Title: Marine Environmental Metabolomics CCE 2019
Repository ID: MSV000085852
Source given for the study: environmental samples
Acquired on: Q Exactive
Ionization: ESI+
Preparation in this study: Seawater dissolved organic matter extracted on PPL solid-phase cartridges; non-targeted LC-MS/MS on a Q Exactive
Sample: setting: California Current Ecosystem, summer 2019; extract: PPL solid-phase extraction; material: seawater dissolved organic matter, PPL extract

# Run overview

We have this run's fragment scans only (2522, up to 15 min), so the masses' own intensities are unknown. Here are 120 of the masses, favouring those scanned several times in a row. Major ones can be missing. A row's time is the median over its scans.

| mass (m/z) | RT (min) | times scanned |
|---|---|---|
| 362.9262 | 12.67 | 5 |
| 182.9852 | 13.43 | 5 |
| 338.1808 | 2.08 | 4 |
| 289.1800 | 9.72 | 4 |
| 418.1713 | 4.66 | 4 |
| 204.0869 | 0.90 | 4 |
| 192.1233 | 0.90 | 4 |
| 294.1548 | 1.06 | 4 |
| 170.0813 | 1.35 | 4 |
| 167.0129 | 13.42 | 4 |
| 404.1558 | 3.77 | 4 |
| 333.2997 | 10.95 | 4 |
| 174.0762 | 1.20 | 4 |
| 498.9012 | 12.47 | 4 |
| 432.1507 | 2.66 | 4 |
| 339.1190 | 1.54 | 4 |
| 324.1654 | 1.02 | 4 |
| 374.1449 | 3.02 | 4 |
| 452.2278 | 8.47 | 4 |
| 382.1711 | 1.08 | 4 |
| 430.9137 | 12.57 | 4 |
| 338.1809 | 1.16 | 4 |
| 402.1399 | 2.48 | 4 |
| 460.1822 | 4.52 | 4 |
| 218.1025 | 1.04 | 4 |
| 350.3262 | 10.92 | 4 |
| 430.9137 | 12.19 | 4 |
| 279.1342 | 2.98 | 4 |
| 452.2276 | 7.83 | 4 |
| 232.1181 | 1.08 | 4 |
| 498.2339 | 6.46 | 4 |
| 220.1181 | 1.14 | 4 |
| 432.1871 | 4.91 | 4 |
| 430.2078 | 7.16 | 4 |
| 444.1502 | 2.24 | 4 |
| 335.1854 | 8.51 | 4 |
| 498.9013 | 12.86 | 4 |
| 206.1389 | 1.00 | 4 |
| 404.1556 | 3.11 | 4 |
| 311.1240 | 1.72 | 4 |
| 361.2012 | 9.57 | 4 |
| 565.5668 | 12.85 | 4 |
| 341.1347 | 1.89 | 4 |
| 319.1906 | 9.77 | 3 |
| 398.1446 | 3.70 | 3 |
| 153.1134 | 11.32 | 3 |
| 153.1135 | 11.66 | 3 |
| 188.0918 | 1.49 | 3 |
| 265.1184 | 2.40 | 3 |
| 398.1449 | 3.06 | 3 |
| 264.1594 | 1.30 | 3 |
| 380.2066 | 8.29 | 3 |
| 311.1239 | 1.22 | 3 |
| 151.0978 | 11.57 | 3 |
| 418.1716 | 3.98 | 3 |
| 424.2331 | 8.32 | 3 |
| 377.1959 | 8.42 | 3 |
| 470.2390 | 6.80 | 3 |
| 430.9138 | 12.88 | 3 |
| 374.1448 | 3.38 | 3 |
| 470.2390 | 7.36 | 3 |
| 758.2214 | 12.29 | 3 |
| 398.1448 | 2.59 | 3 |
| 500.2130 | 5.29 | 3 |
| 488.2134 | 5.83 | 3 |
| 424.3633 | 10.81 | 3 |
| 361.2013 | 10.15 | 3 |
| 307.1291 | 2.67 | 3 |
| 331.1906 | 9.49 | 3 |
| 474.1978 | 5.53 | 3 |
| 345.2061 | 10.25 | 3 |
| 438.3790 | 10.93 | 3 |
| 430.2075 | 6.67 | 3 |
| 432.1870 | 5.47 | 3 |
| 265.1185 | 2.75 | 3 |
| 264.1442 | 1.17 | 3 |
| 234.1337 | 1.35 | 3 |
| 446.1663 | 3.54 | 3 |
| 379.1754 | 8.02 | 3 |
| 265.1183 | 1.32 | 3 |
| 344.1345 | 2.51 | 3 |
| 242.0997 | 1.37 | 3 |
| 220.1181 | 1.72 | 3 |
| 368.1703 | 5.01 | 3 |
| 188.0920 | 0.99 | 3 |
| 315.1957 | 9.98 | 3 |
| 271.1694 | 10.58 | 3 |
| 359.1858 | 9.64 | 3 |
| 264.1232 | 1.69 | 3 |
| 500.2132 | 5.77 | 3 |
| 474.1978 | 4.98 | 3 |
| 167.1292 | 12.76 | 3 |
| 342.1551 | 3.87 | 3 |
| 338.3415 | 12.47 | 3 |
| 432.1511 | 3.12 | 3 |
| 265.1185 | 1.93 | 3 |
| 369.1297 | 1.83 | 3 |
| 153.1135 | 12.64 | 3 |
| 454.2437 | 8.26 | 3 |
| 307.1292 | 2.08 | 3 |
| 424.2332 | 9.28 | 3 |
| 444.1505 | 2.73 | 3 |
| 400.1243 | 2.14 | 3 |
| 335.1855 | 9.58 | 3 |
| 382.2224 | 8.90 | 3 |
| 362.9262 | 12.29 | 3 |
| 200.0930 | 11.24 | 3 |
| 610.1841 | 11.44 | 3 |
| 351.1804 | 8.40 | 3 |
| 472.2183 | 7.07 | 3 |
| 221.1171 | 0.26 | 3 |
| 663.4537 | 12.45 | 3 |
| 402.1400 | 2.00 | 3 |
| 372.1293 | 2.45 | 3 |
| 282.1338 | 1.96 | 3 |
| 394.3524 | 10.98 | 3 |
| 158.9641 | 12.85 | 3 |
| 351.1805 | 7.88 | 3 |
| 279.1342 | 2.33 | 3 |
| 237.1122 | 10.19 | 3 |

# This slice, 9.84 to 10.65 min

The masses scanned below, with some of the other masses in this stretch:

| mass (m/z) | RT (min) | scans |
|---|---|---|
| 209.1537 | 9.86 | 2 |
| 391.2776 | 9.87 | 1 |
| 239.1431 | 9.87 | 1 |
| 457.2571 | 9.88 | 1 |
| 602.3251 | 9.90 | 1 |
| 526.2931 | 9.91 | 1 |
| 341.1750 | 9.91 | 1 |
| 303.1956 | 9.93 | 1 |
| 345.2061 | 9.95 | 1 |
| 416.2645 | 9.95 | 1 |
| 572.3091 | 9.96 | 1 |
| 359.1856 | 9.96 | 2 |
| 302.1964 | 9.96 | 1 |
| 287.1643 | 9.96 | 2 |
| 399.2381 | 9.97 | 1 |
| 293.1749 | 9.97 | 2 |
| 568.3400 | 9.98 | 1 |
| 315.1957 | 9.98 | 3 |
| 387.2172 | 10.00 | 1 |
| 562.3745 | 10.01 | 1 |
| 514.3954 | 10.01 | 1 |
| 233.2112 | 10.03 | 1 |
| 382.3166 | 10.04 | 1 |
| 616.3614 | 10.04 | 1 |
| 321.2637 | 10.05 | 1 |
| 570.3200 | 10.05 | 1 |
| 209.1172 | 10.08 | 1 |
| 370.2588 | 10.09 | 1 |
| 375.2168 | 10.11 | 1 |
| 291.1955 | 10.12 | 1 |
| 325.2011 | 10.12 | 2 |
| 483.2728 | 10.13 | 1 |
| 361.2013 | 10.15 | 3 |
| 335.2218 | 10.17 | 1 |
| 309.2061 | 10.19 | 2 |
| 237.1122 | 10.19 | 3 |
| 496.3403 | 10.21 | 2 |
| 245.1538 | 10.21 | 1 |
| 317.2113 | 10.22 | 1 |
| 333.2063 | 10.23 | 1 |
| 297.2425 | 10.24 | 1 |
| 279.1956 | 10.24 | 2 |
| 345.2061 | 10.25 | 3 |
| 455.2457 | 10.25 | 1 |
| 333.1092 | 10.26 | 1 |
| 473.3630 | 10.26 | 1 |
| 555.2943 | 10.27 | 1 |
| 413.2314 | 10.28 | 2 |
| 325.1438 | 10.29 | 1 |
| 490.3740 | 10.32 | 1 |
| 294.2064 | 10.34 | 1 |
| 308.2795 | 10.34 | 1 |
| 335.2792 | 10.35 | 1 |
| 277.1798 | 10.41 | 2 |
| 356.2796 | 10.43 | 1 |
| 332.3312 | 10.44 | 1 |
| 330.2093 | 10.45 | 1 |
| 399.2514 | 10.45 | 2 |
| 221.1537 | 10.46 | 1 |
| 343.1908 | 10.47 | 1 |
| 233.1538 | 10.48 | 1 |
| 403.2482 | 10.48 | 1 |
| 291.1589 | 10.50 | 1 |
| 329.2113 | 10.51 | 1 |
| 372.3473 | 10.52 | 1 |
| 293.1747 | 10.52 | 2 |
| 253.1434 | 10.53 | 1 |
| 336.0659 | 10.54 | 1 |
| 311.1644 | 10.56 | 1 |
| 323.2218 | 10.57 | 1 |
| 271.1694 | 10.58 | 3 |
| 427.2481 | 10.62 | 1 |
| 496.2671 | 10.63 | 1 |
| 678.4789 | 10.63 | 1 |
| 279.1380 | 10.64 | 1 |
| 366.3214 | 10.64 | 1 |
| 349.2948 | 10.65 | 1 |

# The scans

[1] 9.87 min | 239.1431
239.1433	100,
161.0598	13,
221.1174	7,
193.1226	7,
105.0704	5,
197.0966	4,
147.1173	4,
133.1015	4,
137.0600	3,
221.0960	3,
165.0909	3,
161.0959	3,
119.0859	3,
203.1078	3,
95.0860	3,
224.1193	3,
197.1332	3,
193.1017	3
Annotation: Ion formula probably C17H19O+. A better scan would help confirm this. Estimated probability 0.87.
Peak formulas, by exact mass:
  239.1433 = precursor
  197.1332 = C15H17+ (loss of C2H2O)
  197.0966 = C14H13O+ (loss of C3H6)
  193.1017 = C15H13+ (loss of C2H6O)
  161.0959 = C11H13O+ (loss of C6H6)
  147.1173 = C11H15+ (loss of C6H4O)
  133.1015 = C10H13+ (loss of C7H6O)
  119.0859 = C9H11+ (loss of C8H8O)
  105.0704 = C8H9+ (loss of C9H10O)
  95.0860 = C7H11+ (loss of C10H8O)

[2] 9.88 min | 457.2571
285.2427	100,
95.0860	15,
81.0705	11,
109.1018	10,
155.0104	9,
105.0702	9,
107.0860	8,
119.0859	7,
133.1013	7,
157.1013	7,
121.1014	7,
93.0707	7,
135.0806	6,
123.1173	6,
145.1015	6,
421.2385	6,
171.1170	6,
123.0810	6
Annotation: Probably LPG 14:0, C20H41O9P, as [M+H]+. Estimated probability 0.84.
Peak formulas, by exact mass:
  285.2427 = C17H33O3+ (loss of C3H9O6P)
  171.1170 = C13H15+
  157.1013 = C12H13+
  155.0104 = C3H8O5P+
  145.1015 = C11H13+
  135.0806 = C9H11O+
  133.1013 = C10H13+
  123.1173 = C9H15+
  123.0810 = C8H11O+
  121.1014 = C9H13+
  119.0859 = C9H11+
  109.1018 = C8H13+
  107.0860 = C8H11+
  105.0702 = C8H9+
  95.0860 = C7H11+
  93.0707 = C7H9+
  81.0705 = C6H9+

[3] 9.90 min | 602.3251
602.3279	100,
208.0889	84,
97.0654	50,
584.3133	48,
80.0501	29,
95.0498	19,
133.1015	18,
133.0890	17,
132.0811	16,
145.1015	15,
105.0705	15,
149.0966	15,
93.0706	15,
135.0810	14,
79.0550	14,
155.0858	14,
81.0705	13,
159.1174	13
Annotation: By mass alone: 159.1174 C12H15+, 155.0858 C12H11+, 149.0966 C10H13O+, 145.1015 C11H13+, 135.0810 C9H11O+, 133.1015 C10H13+, 132.0811 C9H10N+, 105.0705 C8H9+, 97.0654 C6H9O+, 95.0498 C6H7O+, 93.0706 C7H9+, 81.0705 C6H9+, 80.0501 C5H6N+, 79.0550 C6H7+. Formula: undetermined. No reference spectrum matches.

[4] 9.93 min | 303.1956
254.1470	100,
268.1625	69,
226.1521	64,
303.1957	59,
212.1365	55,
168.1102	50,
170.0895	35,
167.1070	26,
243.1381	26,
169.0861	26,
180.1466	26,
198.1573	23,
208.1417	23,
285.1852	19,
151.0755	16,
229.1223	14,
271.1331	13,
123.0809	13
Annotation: Ion formula probably C19H27O3+.

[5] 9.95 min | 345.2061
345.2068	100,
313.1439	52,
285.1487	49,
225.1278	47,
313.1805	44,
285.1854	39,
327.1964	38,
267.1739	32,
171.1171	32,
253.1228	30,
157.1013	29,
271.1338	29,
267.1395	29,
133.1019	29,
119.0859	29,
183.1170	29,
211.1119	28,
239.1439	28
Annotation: Composition C21H29O4+; not identified further. Estimated probability 1.00.
Peak formulas, by exact mass:
  345.2068 = precursor
  327.1964 = C21H27O3+ (loss of H2O)
  313.1805 = C20H25O3+ (loss of CH4O)
  285.1854 = C19H25O2+ (loss of C2H4O2)
  285.1487 = C18H21O3+ (loss of C3H8O)
  271.1338 = C17H19O3+ (loss of C4H10O)
  267.1395 = C18H19O2+
  239.1439 = C17H19O+ (loss of C4H10O3)
  225.1278 = C16H17O+ (loss of C5H12O3)
  211.1119 = C15H15O+ (loss of C6H14O3)
  183.1170 = C14H15+ (loss of C7H14O4)
  171.1171 = C13H15+ (loss of C8H14O4)
  157.1013 = C12H13+ (loss of C9H16O4)
  133.1019 = C10H13+
  119.0859 = C9H11+

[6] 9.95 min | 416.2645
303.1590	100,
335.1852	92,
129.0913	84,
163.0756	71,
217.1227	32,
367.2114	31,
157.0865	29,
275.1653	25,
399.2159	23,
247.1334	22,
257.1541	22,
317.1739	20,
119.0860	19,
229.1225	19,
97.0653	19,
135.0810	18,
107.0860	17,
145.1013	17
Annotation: C21H38NO7+; most likely C21H34O7 as [M+NH4]+. No structure assigned. Estimated probability 0.86.
Peak formulas, by exact mass:
  217.1227 = C14H17O2+
  163.0756 = C10H11O2+
  157.0865 = C8H13O3+
  145.1013 = C11H13+
  135.0810 = C9H11O+
  129.0913 = C7H13O2+
  119.0860 = C9H11+
  107.0860 = C8H11+
  97.0653 = C6H9O+

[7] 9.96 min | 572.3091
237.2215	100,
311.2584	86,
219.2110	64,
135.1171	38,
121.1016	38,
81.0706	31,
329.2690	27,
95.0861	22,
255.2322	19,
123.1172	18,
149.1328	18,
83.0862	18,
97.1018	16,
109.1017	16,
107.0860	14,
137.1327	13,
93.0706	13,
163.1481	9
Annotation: Probably SQMG 16:1, C25H46O11S, as [M+NH4]+. Estimated probability 0.79.
Peak formulas, by exact mass:
  329.2690 = C19H37O4+
  311.2584 = C19H35O3+
  255.2322 = C16H31O2+
  237.2215 = C16H29O+
  219.2110 = C16H27+
  163.1481 = C12H19+
  149.1328 = C11H17+
  137.1327 = C10H17+
  135.1171 = C10H15+
  123.1172 = C9H15+
  121.1016 = C9H13+
  109.1017 = C8H13+
  107.0860 = C8H11+
  97.1018 = C7H13+
  95.0861 = C7H11+
  93.0706 = C7H9+
  83.0862 = C6H11+
  81.0706 = C6H9+

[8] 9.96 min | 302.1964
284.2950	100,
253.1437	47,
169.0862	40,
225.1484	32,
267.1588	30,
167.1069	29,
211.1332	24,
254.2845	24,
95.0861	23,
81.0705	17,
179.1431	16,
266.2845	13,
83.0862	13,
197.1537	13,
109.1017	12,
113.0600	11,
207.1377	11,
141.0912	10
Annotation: C15H28NO5+; most likely C15H24O5 as [M+NH4]+. No structure assigned. Estimated probability 0.96.
Peak formulas, by exact mass:
  253.1437 = C14H21O4+
  211.1332 = C12H19O3+ (loss of C3H9NO2)
  197.1537 = C12H21O2+ (loss of C3H7NO3)
  179.1431 = C12H19O+ (loss of C3H9NO4)
  169.0862 = C9H13O3+ (loss of C6H15NO2)
  167.1069 = C10H15O2+ (loss of C5H13NO3)
  141.0912 = C8H13O2+ (loss of C7H15NO3)
  113.0600 = C6H9O2+ (loss of C9H19NO3)
  109.1017 = C8H13+ (loss of C7H15NO5)
  95.0861 = C7H11+
  83.0862 = C6H11+
  81.0705 = C6H9+

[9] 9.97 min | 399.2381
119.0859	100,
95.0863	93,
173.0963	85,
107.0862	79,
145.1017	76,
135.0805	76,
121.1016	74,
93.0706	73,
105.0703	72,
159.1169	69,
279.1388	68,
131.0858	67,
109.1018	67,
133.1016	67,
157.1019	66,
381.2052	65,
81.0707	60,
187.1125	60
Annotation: Appears at about the same time as scan 6, and the two masses fit one molecule, C21H34O7, as [M+NH4]+ there and [M+H]+ here. So this ion is probably C21H35O7+.
Peak formulas, by exact mass:
  187.1125 = C13H15O+
  159.1169 = C12H15+
  157.1019 = C12H13+
  145.1017 = C11H13+
  135.0805 = C9H11O+
  133.1016 = C10H13+
  131.0858 = C10H11+
  121.1016 = C9H13+
  119.0859 = C9H11+
  109.1018 = C8H13+
  107.0862 = C8H11+
  105.0703 = C8H9+
  95.0863 = C7H11+
  93.0706 = C7H9+
  81.0707 = C6H9+

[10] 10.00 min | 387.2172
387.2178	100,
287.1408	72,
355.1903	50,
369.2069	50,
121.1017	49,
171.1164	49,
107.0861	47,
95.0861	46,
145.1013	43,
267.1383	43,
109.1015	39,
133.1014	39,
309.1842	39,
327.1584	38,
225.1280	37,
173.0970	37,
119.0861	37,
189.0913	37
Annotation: Ion formula probably C23H31O5+. Estimated probability 0.83.
Peak formulas, by exact mass:
  387.2178 = precursor
  369.2069 = C23H29O4+ (loss of H2O)
  267.1383 = C18H19O2+ (loss of C5H12O3)
  225.1280 = C16H17O+ (loss of C7H14O4)
  189.0913 = C12H13O2+ (loss of C11H18O3)
  145.1013 = C11H13+
  133.1014 = C10H13+
  121.1017 = C9H13+
  119.0861 = C9H11+
  109.1015 = C8H13+
  107.0861 = C8H11+
  95.0861 = C7H11+

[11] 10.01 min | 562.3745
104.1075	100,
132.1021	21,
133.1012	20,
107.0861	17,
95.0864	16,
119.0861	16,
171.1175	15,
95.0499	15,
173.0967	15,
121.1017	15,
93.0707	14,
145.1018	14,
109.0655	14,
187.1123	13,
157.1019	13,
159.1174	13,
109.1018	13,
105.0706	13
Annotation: Tentative formulas, best first: C32H52NO7+, score 0.88. Assuming C32H52NO7+: fragments: 187.1123 C13H15O+, 171.1175 C13H15+, 159.1174 C12H15+, 157.1019 C12H13+, 145.1018 C11H13+, 133.1012 C10H13+, 132.1021 C6H14NO2+, 121.1017 C9H13+, 119.0861 C9H11+, 109.1018 C8H13+, 109.0655 C7H9O+, 107.0861 C8H11+, 105.0706 C8H9+, 104.1075 C5H14NO+, 95.0864 C7H11+, 95.0499 C6H7O+, 93.0707 C7H9+. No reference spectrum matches.

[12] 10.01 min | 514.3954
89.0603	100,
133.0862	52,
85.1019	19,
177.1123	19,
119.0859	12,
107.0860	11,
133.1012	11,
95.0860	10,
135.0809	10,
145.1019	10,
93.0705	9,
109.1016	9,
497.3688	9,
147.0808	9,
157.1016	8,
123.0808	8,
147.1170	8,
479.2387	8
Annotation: [M+NH4]+ of C25H52O9; a weak lead is CCCCCCCCCOCCOCCOCCOCCOCCOCCOCCOCCO or something close to it. Estimated probability 0.50. Likely class: Organooxygen compounds.
Candidates for C25H52O9 [M+NH4]+, with the chance of each:
  CCCCCCCCCOCCOCCOCCOCCOCCOCCOCCOCCO (0.27)
  other (0.73)
Peak formulas, by exact mass:
  497.3688 = C25H53O9+ (loss of NH3)
  177.1123 = C8H17O4+
  157.1016 = C12H13+
  147.1170 = C11H15+
  147.0808 = C10H11O+
  145.1019 = C11H13+
  135.0809 = C9H11O+
  133.1012 = C10H13+
  133.0862 = C6H13O3+
  123.0808 = C8H11O+
  119.0859 = C9H11+
  109.1016 = C8H13+
  107.0860 = C8H11+
  95.0860 = C7H11+
  93.0705 = C7H9+
  89.0603 = C4H9O2+
  85.1019 = C6H13+

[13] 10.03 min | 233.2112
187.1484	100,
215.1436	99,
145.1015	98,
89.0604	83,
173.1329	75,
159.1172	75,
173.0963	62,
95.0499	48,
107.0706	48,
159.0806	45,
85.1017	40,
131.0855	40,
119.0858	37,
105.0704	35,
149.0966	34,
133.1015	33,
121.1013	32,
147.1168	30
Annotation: Ion formula probably C13H29O3+.

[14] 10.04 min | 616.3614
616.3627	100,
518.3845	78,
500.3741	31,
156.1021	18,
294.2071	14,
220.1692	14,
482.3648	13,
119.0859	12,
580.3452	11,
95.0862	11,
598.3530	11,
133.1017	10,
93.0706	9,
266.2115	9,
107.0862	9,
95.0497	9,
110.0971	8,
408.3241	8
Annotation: Neutral losses: H2O to 598.3530. By mass alone: 133.1017 C10H13+, 119.0859 C9H11+, 110.0971 C7H12N+, 107.0862 C8H11+, 95.0862 C7H11+, 95.0497 C6H7O+, 93.0706 C7H9+. Formula: undetermined. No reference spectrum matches.

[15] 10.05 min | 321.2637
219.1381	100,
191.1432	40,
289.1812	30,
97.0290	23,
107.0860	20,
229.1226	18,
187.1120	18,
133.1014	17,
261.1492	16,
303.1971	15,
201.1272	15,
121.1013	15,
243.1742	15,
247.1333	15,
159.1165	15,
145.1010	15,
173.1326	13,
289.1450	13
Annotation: Composition C17H37O5+; not identified further. A better scan would help confirm this.

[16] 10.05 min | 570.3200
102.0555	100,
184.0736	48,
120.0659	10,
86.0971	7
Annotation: By mass alone: 120.0659 C4H10NO3+, 102.0555 C4H8NO2+, 86.0971 C5H12N+. Tentative formulas, best first: C29H49NO8P+, score 0.30. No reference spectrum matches.

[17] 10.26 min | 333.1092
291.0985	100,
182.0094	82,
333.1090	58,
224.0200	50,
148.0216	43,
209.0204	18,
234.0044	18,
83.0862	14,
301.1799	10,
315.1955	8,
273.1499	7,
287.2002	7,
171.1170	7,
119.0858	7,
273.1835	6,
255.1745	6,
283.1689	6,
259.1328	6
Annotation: By mass alone: 171.1170 C13H15+, 119.0858 C9H11+, 83.0862 C6H11+. Tentative formulas, best first: C16H17N2O6+, score 0.09. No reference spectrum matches.

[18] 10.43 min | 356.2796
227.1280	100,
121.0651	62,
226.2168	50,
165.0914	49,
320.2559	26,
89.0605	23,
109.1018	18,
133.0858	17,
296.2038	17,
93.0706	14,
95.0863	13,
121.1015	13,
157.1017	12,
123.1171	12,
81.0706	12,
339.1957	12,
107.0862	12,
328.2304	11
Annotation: Composition C20H38NO4+; not identified further. Estimated probability 1.00.
Peak formulas, by exact mass:
  227.1280 = C12H19O4+ (loss of C8H19N)
  226.2168 = C14H28NO+ (loss of C6H10O3)
  165.0914 = C10H13O2+
  157.1017 = C12H13+
  123.1171 = C9H15+
  121.1015 = C9H13+
  121.0651 = C8H9O+
  109.1018 = C8H13+
  107.0862 = C8H11+
  95.0863 = C7H11+
  93.0706 = C7H9+
  81.0706 = C6H9+

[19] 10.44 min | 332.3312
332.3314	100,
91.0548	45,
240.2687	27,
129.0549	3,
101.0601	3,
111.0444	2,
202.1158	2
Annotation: Benzyl-dimethyl-tetradecylammonium, CCCCCCCCCCCCCC[N+](C)(C)Cc1ccccc1 or a close isomer (C23H42N, [M]+). Estimated probability 0.95. Likely class: Benzene and substituted derivatives.
Peak formulas, by exact mass:
  332.3314 = precursor
  240.2687 = C16H34N+ (loss of C7H8)
  91.0548 = C7H7+

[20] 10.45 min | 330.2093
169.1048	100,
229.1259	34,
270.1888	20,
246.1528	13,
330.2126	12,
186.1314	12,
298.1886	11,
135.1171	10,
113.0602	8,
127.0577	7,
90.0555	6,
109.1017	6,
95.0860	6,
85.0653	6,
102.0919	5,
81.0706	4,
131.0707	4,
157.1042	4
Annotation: C17H32NO3S+; most likely C17H31NO3S as [M+H]+. No structure assigned. Estimated probability 0.91.
Peak formulas, by exact mass:
  330.2126 = precursor
  270.1888 = C15H28NOS+ (loss of C2H4O2)
  246.1528 = C12H24NO2S+ (loss of C5H8O)
  229.1259 = C12H21O2S+ (loss of C5H11NO)
  186.1314 = C10H20NS+ (loss of C7H12O3)
  169.1048 = C10H17S+ (loss of C7H15NO3)
  157.1042 = C9H17S+ (loss of C8H15NO3)
  135.1171 = C10H15+ (loss of C7H17NO3S)
  131.0707 = C6H11O3+ (loss of C11H21NS)
  127.0577 = C7H11S+
  113.0602 = C6H9O2+
  109.1017 = C8H13+
  102.0919 = C5H12NO+
  95.0860 = C7H11+
  90.0555 = C3H8NO2+
  85.0653 = C5H9O+
  81.0706 = C6H9+

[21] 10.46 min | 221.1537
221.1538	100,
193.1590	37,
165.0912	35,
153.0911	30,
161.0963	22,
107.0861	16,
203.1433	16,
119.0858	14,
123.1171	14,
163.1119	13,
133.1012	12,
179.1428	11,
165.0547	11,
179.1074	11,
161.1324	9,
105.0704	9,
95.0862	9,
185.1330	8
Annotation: C14H21O2+; most likely C14H20O2 as [M+H]+. No structure assigned. Estimated probability 0.92.
Peak formulas, by exact mass:
  221.1538 = precursor
  203.1433 = C14H19O+ (loss of H2O)
  193.1590 = C13H21O+ (loss of CO)
  185.1330 = C14H17+ (loss of 2 H2O)
  179.1074 = C11H15O2+ (loss of C3H6)
  165.0912 = C10H13O2+ (loss of C4H8)
  163.1119 = C11H15O+ (loss of C3H6O)
  161.1324 = C12H17+ (loss of C2H4O2)
  161.0963 = C11H13O+ (loss of C3H8O)
  153.0911 = C9H13O2+ (loss of C5H8)
  133.1012 = C10H13+ (loss of C4H8O2)
  123.1171 = C9H15+ (loss of C5H6O2)
  119.0858 = C9H11+ (loss of C5H10O2)
  107.0861 = C8H11+ (loss of C6H10O2)
  105.0704 = C8H9+ (loss of C6H12O2)
  95.0862 = C7H11+ (loss of C7H10O2)

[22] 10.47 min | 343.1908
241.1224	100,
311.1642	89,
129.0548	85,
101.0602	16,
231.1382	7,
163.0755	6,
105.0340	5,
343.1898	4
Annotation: C21H27O4+; most likely C21H26O4 as [M+H]+. No structure assigned. Estimated probability 0.95.
Peak formulas, by exact mass:
  343.1898 = precursor
  241.1224 = C16H17O2+ (loss of C5H10O2)
  231.1382 = C15H19O2+ (loss of C6H8O2)
  163.0755 = C10H11O2+ (loss of C11H16O2)
  129.0548 = C6H9O3+
  105.0340 = C7H5O+
  101.0602 = C5H9O2+

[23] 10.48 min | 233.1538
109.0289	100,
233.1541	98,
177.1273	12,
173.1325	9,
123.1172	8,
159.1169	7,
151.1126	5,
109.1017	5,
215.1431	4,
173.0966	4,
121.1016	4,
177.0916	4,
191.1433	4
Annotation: Composition C15H21O2+; not identified further. Estimated probability 1.00.
Peak formulas, by exact mass:
  233.1541 = precursor
  215.1431 = C15H19O+ (loss of H2O)
  191.1433 = C13H19O+ (loss of C2H2O)
  177.1273 = C12H17O+ (loss of C3H4O)
  177.0916 = C11H13O2+ (loss of C4H8)
  173.1325 = C13H17+ (loss of C2H4O2)
  159.1169 = C12H15+ (loss of C3H6O2)
  151.1126 = C10H15O+ (loss of C5H6O)
  123.1172 = C9H15+ (loss of C6H6O2)
  121.1016 = C9H13+ (loss of C6H8O2)
  109.1017 = C8H13+ (loss of C7H8O2)
  109.0289 = C6H5O2+ (loss of C9H16)

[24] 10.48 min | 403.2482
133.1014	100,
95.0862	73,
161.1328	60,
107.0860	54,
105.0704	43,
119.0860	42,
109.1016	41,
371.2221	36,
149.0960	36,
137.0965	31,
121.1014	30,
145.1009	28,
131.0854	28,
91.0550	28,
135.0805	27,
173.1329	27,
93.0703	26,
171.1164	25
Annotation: Composition C24H35O5+; not identified further. Estimated probability 1.00.
Peak formulas, by exact mass:
  371.2221 = C23H31O4+ (loss of CH4O)
  173.1329 = C13H17+
  161.1328 = C12H17+
  149.0960 = C10H13O+
  145.1009 = C11H13+
  137.0965 = C9H13O+
  135.0805 = C9H11O+
  133.1014 = C10H13+
  131.0854 = C10H11+
  121.1014 = C9H13+
  119.0860 = C9H11+
  109.1016 = C8H13+
  107.0860 = C8H11+
  105.0704 = C8H9+
  95.0862 = C7H11+
  93.0703 = C7H9+
  91.0550 = C7H7+

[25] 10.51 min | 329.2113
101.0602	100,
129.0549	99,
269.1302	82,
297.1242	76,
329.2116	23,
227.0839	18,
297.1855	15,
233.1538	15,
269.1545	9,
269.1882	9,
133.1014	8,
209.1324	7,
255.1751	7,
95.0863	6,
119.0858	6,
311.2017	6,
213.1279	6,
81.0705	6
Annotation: Composition C21H29O3+; not identified further. Estimated probability 0.99.
Peak formulas, by exact mass:
  329.2116 = precursor
  311.2017 = C21H27O2+ (loss of H2O)
  297.1855 = C20H25O2+ (loss of CH4O)
  269.1545 = C18H21O2+ (loss of C3H8O)
  255.1751 = C18H23O+ (loss of C3H6O2)
  233.1538 = C15H21O2+ (loss of C6H8O)
  213.1279 = C15H17O+ (loss of C6H12O2)
  133.1014 = C10H13+ (loss of C11H16O3)
  129.0549 = C6H9O3+
  119.0858 = C9H11+
  101.0602 = C5H9O2+
  95.0863 = C7H11+
  81.0705 = C6H9+

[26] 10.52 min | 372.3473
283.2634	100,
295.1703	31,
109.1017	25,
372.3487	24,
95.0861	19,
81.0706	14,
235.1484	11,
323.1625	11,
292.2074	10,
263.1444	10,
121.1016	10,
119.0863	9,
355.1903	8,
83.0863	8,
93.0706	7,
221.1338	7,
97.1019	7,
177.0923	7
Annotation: Composition C22H46NO3+; not identified further. Estimated probability 0.97.
Peak formulas, by exact mass:
  372.3487 = precursor
  283.2634 = C18H35O2+ (loss of C4H11NO)
  121.1016 = C9H13+
  119.0863 = C9H11+
  109.1017 = C8H13+
  97.1019 = C7H13+
  95.0861 = C7H11+
  93.0706 = C7H9+
  83.0863 = C6H11+
  81.0706 = C6H9+

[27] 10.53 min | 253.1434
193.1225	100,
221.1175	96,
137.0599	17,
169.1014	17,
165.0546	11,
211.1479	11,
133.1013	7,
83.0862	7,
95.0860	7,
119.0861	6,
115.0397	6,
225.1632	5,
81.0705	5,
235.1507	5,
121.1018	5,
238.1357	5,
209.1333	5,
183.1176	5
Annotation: C14H21O4+; most likely C14H20O4 as [M+H]+. No structure assigned. Estimated probability 0.94.
Candidates for C14H20O4 [M+H]+, with the chance of each:
  COC(=O)CCC(=O)C1=C(C)C(=O)CCC1(C)C (in silico) (0.09)
  COC(=O)C1(C)CC2C(=O)CC1(C)C(=O)C2(C)C (0.07)
  other (0.84)
Peak formulas, by exact mass:
  221.1175 = C13H17O3+ (loss of CH4O)
  193.1225 = C12H17O2+ (loss of C2H4O2)
  169.1014 = C13H13+
  165.0546 = C9H9O3+ (loss of C5H12O)
  137.0599 = C8H9O2+ (loss of C6H12O2)
  133.1013 = C10H13+ (loss of C4H8O4)
  121.1018 = C9H13+ (loss of C5H8O4)
  119.0861 = C9H11+ (loss of C5H10O4)
  115.0397 = C5H7O3+ (loss of C9H14O)
  95.0860 = C7H11+ (loss of C7H10O4)
  83.0862 = C6H11+ (loss of C8H10O4)
  81.0705 = C6H9+ (loss of C8H12O4)

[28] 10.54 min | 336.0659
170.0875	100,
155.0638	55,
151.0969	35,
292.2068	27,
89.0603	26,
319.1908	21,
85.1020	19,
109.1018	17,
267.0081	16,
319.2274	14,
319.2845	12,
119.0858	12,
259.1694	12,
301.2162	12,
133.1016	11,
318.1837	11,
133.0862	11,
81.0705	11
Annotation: By mass alone: 133.1016 C10H13+, 133.0862 C6H13O3+, 119.0858 C9H11+, 109.1018 C8H13+, 89.0603 C4H9O2+, 85.1020 C6H13+, 81.0705 C6H9+. Often a marker: 89.0603 (polyethylene glycol unit); isomers are possible. Formula: undetermined. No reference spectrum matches.

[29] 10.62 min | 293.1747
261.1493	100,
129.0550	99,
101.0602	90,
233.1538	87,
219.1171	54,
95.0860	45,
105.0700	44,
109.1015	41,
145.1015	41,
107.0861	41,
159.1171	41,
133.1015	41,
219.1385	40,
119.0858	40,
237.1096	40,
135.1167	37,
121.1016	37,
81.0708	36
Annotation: Composition C17H25O4+; not identified further. Estimated probability 0.99.
Peak formulas, by exact mass:
  261.1493 = C16H21O3+ (loss of CH4O)
  233.1538 = C15H21O2+ (loss of C2H4O2)
  219.1385 = C14H19O2+ (loss of C3H6O2)
  159.1171 = C12H15+ (loss of C5H10O4)
  145.1015 = C11H13+ (loss of C6H12O4)
  135.1167 = C10H15+ (loss of C7H10O4)
  133.1015 = C10H13+ (loss of C7H12O4)
  129.0550 = C6H9O3+ (loss of C11H16O)
  121.1016 = C9H13+ (loss of C8H12O4)
  119.0858 = C9H11+ (loss of C8H14O4)
  109.1015 = C8H13+ (loss of C9H12O4)
  107.0861 = C8H11+ (loss of C9H14O4)
  105.0700 = C8H9+ (loss of C9H16O4)
  101.0602 = C5H9O2+ (loss of C12H16O2)
  95.0860 = C7H11+ (loss of C10H14O4)
  81.0708 = C6H9+

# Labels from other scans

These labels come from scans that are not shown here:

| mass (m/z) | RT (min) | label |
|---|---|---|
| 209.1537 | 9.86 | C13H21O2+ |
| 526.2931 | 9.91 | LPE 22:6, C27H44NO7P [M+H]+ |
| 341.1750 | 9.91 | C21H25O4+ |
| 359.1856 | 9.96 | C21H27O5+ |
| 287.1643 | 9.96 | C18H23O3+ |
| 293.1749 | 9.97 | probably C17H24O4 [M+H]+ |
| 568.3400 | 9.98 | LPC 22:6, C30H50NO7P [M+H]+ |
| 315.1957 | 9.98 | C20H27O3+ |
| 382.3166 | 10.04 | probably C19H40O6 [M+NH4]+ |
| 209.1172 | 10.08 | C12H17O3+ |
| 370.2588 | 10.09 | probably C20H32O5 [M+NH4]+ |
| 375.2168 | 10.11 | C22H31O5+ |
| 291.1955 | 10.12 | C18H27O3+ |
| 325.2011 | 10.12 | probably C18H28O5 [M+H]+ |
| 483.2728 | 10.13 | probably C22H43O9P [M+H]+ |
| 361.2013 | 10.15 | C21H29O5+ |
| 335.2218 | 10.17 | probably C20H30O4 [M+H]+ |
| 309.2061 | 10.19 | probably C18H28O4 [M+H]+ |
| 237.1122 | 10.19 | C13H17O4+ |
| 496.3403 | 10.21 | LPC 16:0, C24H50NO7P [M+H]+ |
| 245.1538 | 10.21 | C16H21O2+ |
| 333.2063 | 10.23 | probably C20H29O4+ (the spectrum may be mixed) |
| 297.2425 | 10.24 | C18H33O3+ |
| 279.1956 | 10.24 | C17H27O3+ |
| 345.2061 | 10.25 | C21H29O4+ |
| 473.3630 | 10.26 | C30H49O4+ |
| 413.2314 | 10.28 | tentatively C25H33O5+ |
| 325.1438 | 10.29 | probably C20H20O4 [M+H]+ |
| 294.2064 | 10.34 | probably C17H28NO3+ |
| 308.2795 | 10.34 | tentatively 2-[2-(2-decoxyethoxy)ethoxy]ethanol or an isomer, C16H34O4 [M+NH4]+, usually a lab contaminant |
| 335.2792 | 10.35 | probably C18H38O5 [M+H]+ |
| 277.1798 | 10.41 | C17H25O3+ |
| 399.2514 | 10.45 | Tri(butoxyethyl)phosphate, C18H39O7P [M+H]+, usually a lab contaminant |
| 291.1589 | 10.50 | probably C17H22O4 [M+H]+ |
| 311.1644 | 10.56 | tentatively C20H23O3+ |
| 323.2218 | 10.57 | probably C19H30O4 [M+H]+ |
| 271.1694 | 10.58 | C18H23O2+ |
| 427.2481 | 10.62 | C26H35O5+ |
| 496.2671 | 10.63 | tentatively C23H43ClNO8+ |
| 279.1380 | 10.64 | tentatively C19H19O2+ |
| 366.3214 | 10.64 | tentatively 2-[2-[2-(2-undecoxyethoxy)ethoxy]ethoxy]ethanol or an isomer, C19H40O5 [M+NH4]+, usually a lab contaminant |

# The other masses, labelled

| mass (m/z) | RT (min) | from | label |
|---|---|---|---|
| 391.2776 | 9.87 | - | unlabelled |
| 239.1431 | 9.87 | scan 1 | tentatively C17H19O+ |
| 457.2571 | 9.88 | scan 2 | likely LPG 14:0, C20H41O9P [M+H]+ |
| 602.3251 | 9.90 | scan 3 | unlabelled |
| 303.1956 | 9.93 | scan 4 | tentatively C19H27O3+ |
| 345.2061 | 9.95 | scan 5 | C21H29O4+ |
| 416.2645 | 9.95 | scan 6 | probably C21H34O7 [M+NH4]+ |
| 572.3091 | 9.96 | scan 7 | likely SQMG 16:1, C25H46O11S [M+NH4]+ |
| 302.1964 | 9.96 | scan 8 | probably C15H24O5 [M+NH4]+ |
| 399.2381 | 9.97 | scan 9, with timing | probably [M+H]+ of the molecule that gives 416.2645 (C21H34O7) |
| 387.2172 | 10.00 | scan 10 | tentatively C23H31O5+ |
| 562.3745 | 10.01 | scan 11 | unlabelled |
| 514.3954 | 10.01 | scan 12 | tentatively CCCCCCCCCOCCOCCOCCOCCOCCOCCOCCOCCO or an isomer, C25H52O9 [M+NH4]+, usually a lab contaminant |
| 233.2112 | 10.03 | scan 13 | tentatively C13H29O3+ |
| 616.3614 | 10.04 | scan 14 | unlabelled |
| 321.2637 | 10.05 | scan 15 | probably C17H37O5+ |
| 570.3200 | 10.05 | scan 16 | unlabelled |
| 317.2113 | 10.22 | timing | probably [M+H-H2O]+ of the molecule that gives 335.2218 (C20H30O4) |
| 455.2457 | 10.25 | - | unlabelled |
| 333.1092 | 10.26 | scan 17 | unlabelled |
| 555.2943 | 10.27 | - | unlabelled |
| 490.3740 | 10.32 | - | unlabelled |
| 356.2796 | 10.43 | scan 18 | C20H38NO4+ |
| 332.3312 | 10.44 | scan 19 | Benzyl-dimethyl-tetradecylammonium or an isomer, C23H42N [M]+, usually a lab contaminant |
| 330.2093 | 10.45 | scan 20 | probably C17H31NO3S [M+H]+ |
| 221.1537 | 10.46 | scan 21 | probably C14H20O2 [M+H]+ |
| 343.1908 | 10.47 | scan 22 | probably C21H26O4 [M+H]+ |
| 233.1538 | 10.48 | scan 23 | C15H21O2+ |
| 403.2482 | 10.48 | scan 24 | C24H35O5+ |
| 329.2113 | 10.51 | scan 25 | C21H29O3+ |
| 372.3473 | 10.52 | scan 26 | C22H46NO3+ |
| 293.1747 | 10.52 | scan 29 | C17H25O4+ |
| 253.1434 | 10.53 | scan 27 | probably C14H20O4 [M+H]+ |
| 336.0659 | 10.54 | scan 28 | unlabelled |
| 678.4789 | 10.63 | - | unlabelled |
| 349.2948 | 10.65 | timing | probably [M+H]+ of the molecule that gives 366.3214 (C19H40O5), usually a lab contaminant |

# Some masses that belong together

- At 9.95 min, 2 masses probably come from one molecule, C21H34O7: 416.2645 [M+NH4]+ and 399.2381 [M+H]+.
- At 10.17 min, 2 masses probably come from one molecule, C20H30O4: 335.2218 [M+H]+ and 317.2113 [M+H-H2O]+.
- At 10.64 min, 2 masses probably come from one molecule, tentatively 2-[2-[2-(2-undecoxyethoxy)ethoxy]ethoxy]ethanol or an isomer (C19H40O5), usually a lab contaminant: 366.3214 [M+NH4]+ and 349.2948 [M+H]+.